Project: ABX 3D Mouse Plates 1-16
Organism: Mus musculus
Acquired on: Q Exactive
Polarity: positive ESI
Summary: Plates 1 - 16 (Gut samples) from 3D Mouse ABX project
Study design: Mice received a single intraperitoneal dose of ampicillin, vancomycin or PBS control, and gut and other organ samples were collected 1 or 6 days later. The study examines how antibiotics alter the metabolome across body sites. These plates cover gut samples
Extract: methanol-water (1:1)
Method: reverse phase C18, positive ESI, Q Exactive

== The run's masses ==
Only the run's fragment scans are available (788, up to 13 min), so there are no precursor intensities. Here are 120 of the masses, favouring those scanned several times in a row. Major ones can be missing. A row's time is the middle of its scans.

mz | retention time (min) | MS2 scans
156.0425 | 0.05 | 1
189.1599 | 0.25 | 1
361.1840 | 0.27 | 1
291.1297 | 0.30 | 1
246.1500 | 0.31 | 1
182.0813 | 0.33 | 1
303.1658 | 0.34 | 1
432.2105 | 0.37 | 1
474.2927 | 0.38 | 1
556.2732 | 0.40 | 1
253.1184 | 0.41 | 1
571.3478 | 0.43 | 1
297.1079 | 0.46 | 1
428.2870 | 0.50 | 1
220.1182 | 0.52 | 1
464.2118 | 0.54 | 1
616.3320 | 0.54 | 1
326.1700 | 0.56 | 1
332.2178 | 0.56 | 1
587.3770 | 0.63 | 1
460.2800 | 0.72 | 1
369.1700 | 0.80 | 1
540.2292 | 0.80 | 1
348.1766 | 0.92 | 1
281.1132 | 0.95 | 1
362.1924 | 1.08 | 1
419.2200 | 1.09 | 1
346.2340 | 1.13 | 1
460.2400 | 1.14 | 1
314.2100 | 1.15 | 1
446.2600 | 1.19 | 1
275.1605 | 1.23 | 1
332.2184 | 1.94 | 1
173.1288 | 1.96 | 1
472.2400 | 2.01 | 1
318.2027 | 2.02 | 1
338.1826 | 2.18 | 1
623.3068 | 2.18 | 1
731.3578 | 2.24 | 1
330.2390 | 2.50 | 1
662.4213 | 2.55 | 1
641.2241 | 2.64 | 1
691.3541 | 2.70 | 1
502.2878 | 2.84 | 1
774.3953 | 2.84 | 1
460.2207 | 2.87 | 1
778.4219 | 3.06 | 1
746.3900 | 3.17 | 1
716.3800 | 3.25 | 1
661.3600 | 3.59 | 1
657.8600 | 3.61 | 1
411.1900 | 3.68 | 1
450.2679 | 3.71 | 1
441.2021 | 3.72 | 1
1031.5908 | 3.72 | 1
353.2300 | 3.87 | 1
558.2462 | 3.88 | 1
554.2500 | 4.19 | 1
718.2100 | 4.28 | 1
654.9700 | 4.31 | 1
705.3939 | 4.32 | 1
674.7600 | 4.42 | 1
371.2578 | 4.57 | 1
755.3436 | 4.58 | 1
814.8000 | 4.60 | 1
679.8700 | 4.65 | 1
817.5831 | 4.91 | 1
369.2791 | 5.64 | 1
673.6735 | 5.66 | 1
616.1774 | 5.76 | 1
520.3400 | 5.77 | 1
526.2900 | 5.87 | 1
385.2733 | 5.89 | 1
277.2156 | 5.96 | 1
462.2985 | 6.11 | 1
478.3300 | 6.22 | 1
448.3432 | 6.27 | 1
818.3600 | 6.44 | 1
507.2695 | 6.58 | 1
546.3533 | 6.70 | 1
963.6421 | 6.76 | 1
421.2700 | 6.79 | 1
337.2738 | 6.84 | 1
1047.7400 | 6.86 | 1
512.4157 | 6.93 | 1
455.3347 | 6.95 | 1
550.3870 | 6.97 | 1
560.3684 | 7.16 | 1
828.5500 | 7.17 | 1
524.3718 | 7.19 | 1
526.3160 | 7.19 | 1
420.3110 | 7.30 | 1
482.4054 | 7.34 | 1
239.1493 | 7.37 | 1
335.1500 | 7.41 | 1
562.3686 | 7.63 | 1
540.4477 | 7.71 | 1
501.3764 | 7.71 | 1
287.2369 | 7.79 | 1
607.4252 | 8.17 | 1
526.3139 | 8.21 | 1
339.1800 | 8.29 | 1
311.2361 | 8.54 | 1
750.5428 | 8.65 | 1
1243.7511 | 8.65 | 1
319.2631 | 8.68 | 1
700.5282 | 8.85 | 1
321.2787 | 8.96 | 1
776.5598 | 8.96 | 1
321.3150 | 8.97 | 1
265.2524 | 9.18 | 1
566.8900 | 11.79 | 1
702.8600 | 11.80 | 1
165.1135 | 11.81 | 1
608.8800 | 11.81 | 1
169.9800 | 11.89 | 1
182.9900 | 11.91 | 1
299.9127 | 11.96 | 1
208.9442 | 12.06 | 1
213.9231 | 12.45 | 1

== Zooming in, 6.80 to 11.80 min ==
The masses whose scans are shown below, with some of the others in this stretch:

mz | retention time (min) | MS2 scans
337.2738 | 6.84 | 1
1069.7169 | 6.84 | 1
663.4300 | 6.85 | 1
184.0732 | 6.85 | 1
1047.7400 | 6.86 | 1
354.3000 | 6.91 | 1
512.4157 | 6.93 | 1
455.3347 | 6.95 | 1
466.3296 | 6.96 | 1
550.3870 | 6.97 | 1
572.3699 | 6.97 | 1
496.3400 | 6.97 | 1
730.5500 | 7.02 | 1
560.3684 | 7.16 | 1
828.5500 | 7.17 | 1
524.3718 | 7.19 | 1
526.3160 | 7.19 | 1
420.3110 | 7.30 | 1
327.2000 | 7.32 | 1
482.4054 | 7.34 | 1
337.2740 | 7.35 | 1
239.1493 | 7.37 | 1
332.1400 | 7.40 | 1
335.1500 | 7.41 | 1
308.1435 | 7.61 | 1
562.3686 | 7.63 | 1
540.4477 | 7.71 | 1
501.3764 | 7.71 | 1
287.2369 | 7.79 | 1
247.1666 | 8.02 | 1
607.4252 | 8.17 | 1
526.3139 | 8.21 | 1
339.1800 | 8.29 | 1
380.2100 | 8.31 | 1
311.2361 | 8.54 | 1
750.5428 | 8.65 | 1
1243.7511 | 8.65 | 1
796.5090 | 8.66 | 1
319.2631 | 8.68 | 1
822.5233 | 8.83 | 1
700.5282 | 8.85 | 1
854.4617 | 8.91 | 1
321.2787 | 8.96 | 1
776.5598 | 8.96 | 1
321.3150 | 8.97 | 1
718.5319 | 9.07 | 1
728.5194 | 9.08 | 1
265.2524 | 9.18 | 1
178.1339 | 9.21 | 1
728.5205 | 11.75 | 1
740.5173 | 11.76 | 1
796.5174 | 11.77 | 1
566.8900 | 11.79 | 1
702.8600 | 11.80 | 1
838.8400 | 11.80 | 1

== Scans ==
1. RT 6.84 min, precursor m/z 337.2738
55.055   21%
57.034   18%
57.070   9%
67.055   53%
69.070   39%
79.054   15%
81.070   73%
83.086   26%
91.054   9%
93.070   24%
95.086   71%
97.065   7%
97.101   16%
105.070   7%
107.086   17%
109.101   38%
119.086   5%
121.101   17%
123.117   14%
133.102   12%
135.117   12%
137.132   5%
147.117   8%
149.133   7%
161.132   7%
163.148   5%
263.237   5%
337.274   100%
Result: Ion formula C21H37O3+; adduct and structure open. Estimated probability 1.00.
Peaks:
- 55.055: C4H7+
- 57.034: C3H5O+
- 57.070: C4H9+
- 67.055: C5H7+
- 69.070: C5H9+
- 79.054: C6H7+
- 81.070: C6H9+
- 83.086: C6H11+
- 91.054: C7H7+
- 93.070: C7H9+
- 95.086: C7H11+
- 97.065: C6H9O+
- 97.101: C7H13+
- 105.070: C8H9+
- 107.086: C8H11+
- 109.101: C8H13+
- 119.086: C9H11+
- 121.101: C9H13+
- 123.117: C9H15+
- 133.102: C10H13+
- 135.117: C10H15+
- 137.132: C10H17+
- 147.117: C11H15+
- 149.133: C11H17+
- 161.132: C12H17+
- 163.148: C12H19+
- 263.237: C18H31O+
- 337.274: C21H37O3+ precursor

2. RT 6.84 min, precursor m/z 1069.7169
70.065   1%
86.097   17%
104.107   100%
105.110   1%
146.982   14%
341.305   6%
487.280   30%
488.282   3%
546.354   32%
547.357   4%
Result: Ion formula C52H108N2NaO14P2+; adduct and structure open. Estimated probability 0.99.
Peaks:
- 86.097: C5H12N+
- 104.107: C5H14NO+
- 146.982: C2H5NaO4P+

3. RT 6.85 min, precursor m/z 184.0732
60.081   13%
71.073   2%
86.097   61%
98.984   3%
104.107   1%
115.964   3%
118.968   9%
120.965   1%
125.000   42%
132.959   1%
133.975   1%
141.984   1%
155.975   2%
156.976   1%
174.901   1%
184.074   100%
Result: Ion formula C5H15NO4P+; adduct and structure open. Estimated probability 1.00.
Peaks:
- 60.081: C3H10N+
- 86.097: C5H12N+
- 98.984: H4O4P+
- 125.000: C2H6O4P+
- 184.074: C5H15NO4P+ precursor

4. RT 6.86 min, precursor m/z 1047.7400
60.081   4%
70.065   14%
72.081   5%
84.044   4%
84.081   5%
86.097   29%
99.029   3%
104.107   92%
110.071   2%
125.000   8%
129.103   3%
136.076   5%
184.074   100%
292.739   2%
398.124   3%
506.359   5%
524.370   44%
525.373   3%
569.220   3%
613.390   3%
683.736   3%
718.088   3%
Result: Ion formula C52H109N2O14P2+; adduct and structure open. Estimated probability 0.99.
Peaks:
- 60.081: C3H10N+
- 70.065: C4H8N+
- 72.081: C4H10N+
- 84.044: C4H6NO+
- 84.081: C5H10N+
- 86.097: C5H12N+
- 104.107: C5H14NO+
- 125.000: C2H6O4P+
- 136.076: C8H10NO+
- 184.074: C5H15NO4P+

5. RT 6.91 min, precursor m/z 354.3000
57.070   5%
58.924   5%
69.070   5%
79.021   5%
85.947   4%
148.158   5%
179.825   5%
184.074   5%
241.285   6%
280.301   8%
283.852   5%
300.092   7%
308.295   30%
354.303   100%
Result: Ion formula C21H40NO3+; adduct and structure open. Estimated probability 0.99.
Candidates for C21H39NO3 [M+H]+, with the chance of each:
- 2-[[(Z)-2-oxononadec-10-enyl]amino]acetic acid, CCCCCCCCC=CCCCCCCCC(=O)CNCC(=O)O (0.10)
- other (0.90)
Peaks:
- 57.070: C4H9+
- 69.070: C5H9+
- 280.301: C19H38N+
- 308.295: C20H38NO+
- 354.303: C21H40NO3+ precursor

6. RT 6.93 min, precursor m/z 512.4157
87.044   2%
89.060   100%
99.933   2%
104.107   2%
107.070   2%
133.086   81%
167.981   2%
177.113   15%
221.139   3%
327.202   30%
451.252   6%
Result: Ion C26H58NO8+, likely [M+NH4]+ of C26H54O8; structure open. Estimated probability 0.96. Class: Organooxygen compounds.
Peaks:
- 89.060: C4H9O2+
- 133.086: C6H13O3+
- 177.113: C8H17O4+
- 327.202: C14H31O8+

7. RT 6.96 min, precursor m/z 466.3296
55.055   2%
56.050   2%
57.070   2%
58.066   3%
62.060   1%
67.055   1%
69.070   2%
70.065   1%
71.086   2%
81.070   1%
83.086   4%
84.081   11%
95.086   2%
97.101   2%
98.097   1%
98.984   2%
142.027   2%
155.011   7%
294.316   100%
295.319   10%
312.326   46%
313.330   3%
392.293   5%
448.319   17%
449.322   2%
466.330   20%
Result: Ion C23H49NO6P+, likely [M+H]+ of C23H48NO6P; structure open. Estimated probability 0.97.
Peaks:
- 84.081: C5H10N+
- 155.011: C3H8O5P+
- 294.316: C20H40N+
- 312.326: C20H42NO+
- 392.293: C20H43NO4P+
- 448.319: C23H47NO5P+
- 466.330: C23H49NO6P+ precursor

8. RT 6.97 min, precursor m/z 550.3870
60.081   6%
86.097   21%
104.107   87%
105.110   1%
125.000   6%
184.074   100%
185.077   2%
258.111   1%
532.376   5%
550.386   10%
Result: Fragments are those of a lysophosphatidylcholine. Mass fits LPC 20:1, C28H56NO7P, as [M+H]+.
Peaks:
- 60.081: C3H10N+
- 86.097: C5H12N+
- 104.107: C5H14NO+
- 125.000: C2H6O4P+
- 184.074: C5H15NO4P+
- 532.376: C28H55NO6P+
- 550.386: C28H57NO7P+ precursor

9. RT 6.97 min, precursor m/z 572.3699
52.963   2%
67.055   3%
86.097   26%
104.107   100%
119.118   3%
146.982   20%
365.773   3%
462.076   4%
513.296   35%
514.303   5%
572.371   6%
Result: Elutes with scan 8, and the two masses fit one molecule, C28H56NO7P, as [M+H]+ there and [M+Na]+ here. That would make the ion C28H56NNaO7P+.
Peaks:
- 86.097: C5H12N+
- 104.107: C5H14NO+
- 146.982: C2H5NaO4P+
- 513.296: C25H47NaO7P+
- 572.371: C28H56NNaO7P+ precursor

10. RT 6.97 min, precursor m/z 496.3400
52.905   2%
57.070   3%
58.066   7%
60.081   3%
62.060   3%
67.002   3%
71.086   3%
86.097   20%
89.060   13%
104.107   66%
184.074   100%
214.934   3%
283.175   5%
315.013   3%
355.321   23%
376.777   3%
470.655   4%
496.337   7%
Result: Ion formula C24H51NO7P+; adduct and structure open. Estimated probability 1.00. Class: Glycerophospholipids.
Peaks:
- 58.066: C3H8N+
- 86.097: C5H12N+
- 104.107: C5H14NO+
- 184.074: C5H15NO4P+
- 355.321: C22H43O3+
- 496.337: C24H51NO7P+ precursor

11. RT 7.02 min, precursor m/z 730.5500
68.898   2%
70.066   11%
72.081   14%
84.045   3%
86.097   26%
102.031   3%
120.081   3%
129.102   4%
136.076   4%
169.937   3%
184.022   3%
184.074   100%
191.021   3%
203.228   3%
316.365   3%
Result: Small ions: 86.097 C5H12N+, 72.081 C4H10N+, 70.066 C4H8N+.

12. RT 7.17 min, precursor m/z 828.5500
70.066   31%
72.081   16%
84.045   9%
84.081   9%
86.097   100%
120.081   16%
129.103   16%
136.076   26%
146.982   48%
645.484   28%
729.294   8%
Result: Ion C46H80NNaO8P+, likely [M+Na]+ of C46H80NO8P; structure open. Estimated probability 0.81. Class: Glycerophospholipids.
Peaks:
- 70.066: C4H8N+
- 72.081: C4H10N+
- 84.045: C4H6NO+
- 84.081: C5H10N+
- 86.097: C5H12N+
- 120.081: C8H10N+
- 136.076: C8H10NO+
- 146.982: C2H5NaO4P+

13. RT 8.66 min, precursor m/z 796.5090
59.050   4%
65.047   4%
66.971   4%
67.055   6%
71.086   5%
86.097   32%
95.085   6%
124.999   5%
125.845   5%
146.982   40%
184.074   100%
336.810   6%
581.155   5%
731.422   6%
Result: Small ions: 95.085 C7H11+, 86.097 C5H12N+, 71.086 C5H11+, 67.055 C5H7+.

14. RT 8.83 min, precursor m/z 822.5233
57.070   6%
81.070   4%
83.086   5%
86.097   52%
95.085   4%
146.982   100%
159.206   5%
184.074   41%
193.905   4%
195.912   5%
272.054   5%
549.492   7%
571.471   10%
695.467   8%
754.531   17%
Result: Small ions: 86.097 C5H12N+, 83.086 C6H11+, 57.070 C4H9+.

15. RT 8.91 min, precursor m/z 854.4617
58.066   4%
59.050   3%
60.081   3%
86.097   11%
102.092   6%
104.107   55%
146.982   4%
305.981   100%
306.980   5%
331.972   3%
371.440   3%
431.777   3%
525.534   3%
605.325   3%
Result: Small ions: 104.107 C5H14NO+, 102.092 C5H12NO+, 86.097 C5H12N+.

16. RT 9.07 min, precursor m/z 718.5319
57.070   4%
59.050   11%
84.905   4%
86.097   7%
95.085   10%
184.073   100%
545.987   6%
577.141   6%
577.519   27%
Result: Small ions: 95.085 C7H11+, 86.097 C5H12N+, 59.050 C3H7O+.

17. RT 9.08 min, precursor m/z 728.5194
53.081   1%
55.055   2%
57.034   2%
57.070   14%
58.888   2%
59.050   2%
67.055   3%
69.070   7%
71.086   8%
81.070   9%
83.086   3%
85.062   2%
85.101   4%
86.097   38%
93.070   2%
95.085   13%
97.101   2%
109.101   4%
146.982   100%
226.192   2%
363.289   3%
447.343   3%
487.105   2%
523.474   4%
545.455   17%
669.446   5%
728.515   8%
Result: Ion C38H76NNaO8P+, likely [M+Na]+ of C38H76NO8P; structure open. Estimated probability 0.90.
Peaks:
- 57.070: C4H9+
- 69.070: C5H9+
- 71.086: C5H11+
- 81.070: C6H9+
- 85.101: C6H13+
- 86.097: C5H12N+
- 95.085: C7H11+
- 109.101: C8H13+
- 146.982: C2H5NaO4P+
- 523.474: C33H63O4+
- 545.455: C33H62NaO4+
- 669.446: C35H67NaO8P+
- 728.515: C38H76NNaO8P+ precursor

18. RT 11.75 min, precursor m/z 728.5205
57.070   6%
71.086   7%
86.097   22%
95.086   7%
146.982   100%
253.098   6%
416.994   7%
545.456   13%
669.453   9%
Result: Ion C38H76NNaO8P+, likely [M+Na]+ of C38H76NO8P; structure open. Estimated probability 0.89.
Peaks:
- 57.070: C4H9+
- 71.086: C5H11+
- 86.097: C5H12N+
- 95.086: C7H11+
- 146.982: C2H5NaO4P+
- 253.098: C11H19NaO3P+

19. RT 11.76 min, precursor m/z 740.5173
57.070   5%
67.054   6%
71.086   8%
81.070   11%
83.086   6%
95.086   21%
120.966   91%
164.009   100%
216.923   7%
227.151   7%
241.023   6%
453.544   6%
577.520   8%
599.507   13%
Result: Ion C39H76NNaO8P+, likely [M+Na]+ of C39H76NO8P; structure open. Estimated probability 0.87. Class: Glycerophospholipids.
Peaks:
- 57.070: C4H9+
- 67.054: C5H7+
- 71.086: C5H11+
- 81.070: C6H9+
- 83.086: C6H11+
- 95.086: C7H11+
- 164.009: C2H8NNaO4P+
- 241.023: C8H11NaO5P+

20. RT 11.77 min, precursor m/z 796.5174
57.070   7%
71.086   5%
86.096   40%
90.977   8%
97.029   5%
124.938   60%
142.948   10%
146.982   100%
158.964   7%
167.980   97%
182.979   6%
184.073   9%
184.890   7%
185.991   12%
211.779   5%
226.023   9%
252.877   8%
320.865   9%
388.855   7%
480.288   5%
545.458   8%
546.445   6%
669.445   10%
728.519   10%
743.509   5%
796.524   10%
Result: Small ions: 86.096 C5H12N+, 57.070 C4H9+.

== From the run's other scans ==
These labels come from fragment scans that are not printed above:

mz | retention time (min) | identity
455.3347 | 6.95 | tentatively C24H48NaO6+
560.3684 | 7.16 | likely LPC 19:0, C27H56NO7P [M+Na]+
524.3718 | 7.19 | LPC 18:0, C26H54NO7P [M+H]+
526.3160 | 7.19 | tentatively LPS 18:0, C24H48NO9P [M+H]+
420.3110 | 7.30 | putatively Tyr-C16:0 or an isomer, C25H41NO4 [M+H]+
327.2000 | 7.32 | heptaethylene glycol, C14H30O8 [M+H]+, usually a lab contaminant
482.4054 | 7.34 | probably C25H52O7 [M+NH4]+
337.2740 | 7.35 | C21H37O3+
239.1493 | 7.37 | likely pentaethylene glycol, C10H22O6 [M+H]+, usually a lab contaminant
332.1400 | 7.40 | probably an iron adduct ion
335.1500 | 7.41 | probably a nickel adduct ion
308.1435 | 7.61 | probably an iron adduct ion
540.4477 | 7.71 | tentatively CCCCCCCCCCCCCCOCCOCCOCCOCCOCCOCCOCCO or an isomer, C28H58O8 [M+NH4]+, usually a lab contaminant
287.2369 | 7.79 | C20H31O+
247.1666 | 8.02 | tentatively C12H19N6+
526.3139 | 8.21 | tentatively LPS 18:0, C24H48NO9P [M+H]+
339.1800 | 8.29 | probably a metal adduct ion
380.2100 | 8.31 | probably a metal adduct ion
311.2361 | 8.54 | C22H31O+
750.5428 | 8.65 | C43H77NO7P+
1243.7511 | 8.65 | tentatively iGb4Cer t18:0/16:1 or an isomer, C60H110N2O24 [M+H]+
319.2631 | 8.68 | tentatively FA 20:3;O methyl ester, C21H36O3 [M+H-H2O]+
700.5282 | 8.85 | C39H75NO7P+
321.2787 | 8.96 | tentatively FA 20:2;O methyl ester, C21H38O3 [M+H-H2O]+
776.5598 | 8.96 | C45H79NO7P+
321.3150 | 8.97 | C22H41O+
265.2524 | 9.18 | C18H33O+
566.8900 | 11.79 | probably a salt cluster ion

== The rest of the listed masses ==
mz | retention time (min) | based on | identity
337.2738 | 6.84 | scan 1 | C21H37O3+
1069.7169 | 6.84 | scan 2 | C52H108N2NaO14P2+
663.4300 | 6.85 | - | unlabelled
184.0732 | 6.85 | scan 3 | C5H15NO4P+
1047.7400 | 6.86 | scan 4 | C52H109N2O14P2+
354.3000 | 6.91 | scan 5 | C21H40NO3+
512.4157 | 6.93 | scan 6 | probably C26H54O8 [M+NH4]+
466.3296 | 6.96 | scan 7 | probably C23H48NO6P [M+H]+
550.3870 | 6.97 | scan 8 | LPC 20:1, C28H56NO7P [M+H]+
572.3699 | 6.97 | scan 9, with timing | probably [M+Na]+ of the molecule that gives 550.3870 (LPC 20:1)
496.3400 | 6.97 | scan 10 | C24H51NO7P+
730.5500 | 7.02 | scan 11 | unlabelled
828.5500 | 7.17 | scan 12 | probably C46H80NO8P [M+Na]+
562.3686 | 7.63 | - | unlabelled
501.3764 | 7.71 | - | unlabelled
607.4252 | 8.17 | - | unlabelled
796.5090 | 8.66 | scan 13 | unlabelled
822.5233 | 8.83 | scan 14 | unlabelled
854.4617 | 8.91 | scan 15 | unlabelled
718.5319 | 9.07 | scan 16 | unlabelled
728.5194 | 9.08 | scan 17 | probably C38H76NO8P [M+Na]+
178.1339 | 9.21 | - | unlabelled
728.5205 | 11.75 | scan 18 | probably C38H76NO8P [M+Na]+
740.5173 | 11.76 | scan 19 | probably C39H76NO8P [M+Na]+
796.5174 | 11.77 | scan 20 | unlabelled
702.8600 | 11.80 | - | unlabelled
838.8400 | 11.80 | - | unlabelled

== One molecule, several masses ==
- At 6.97 min, 2 masses probably come from one molecule, LPC 20:1 (C28H56NO7P): 550.3870 [M+H]+ and 572.3699 [M+Na]+.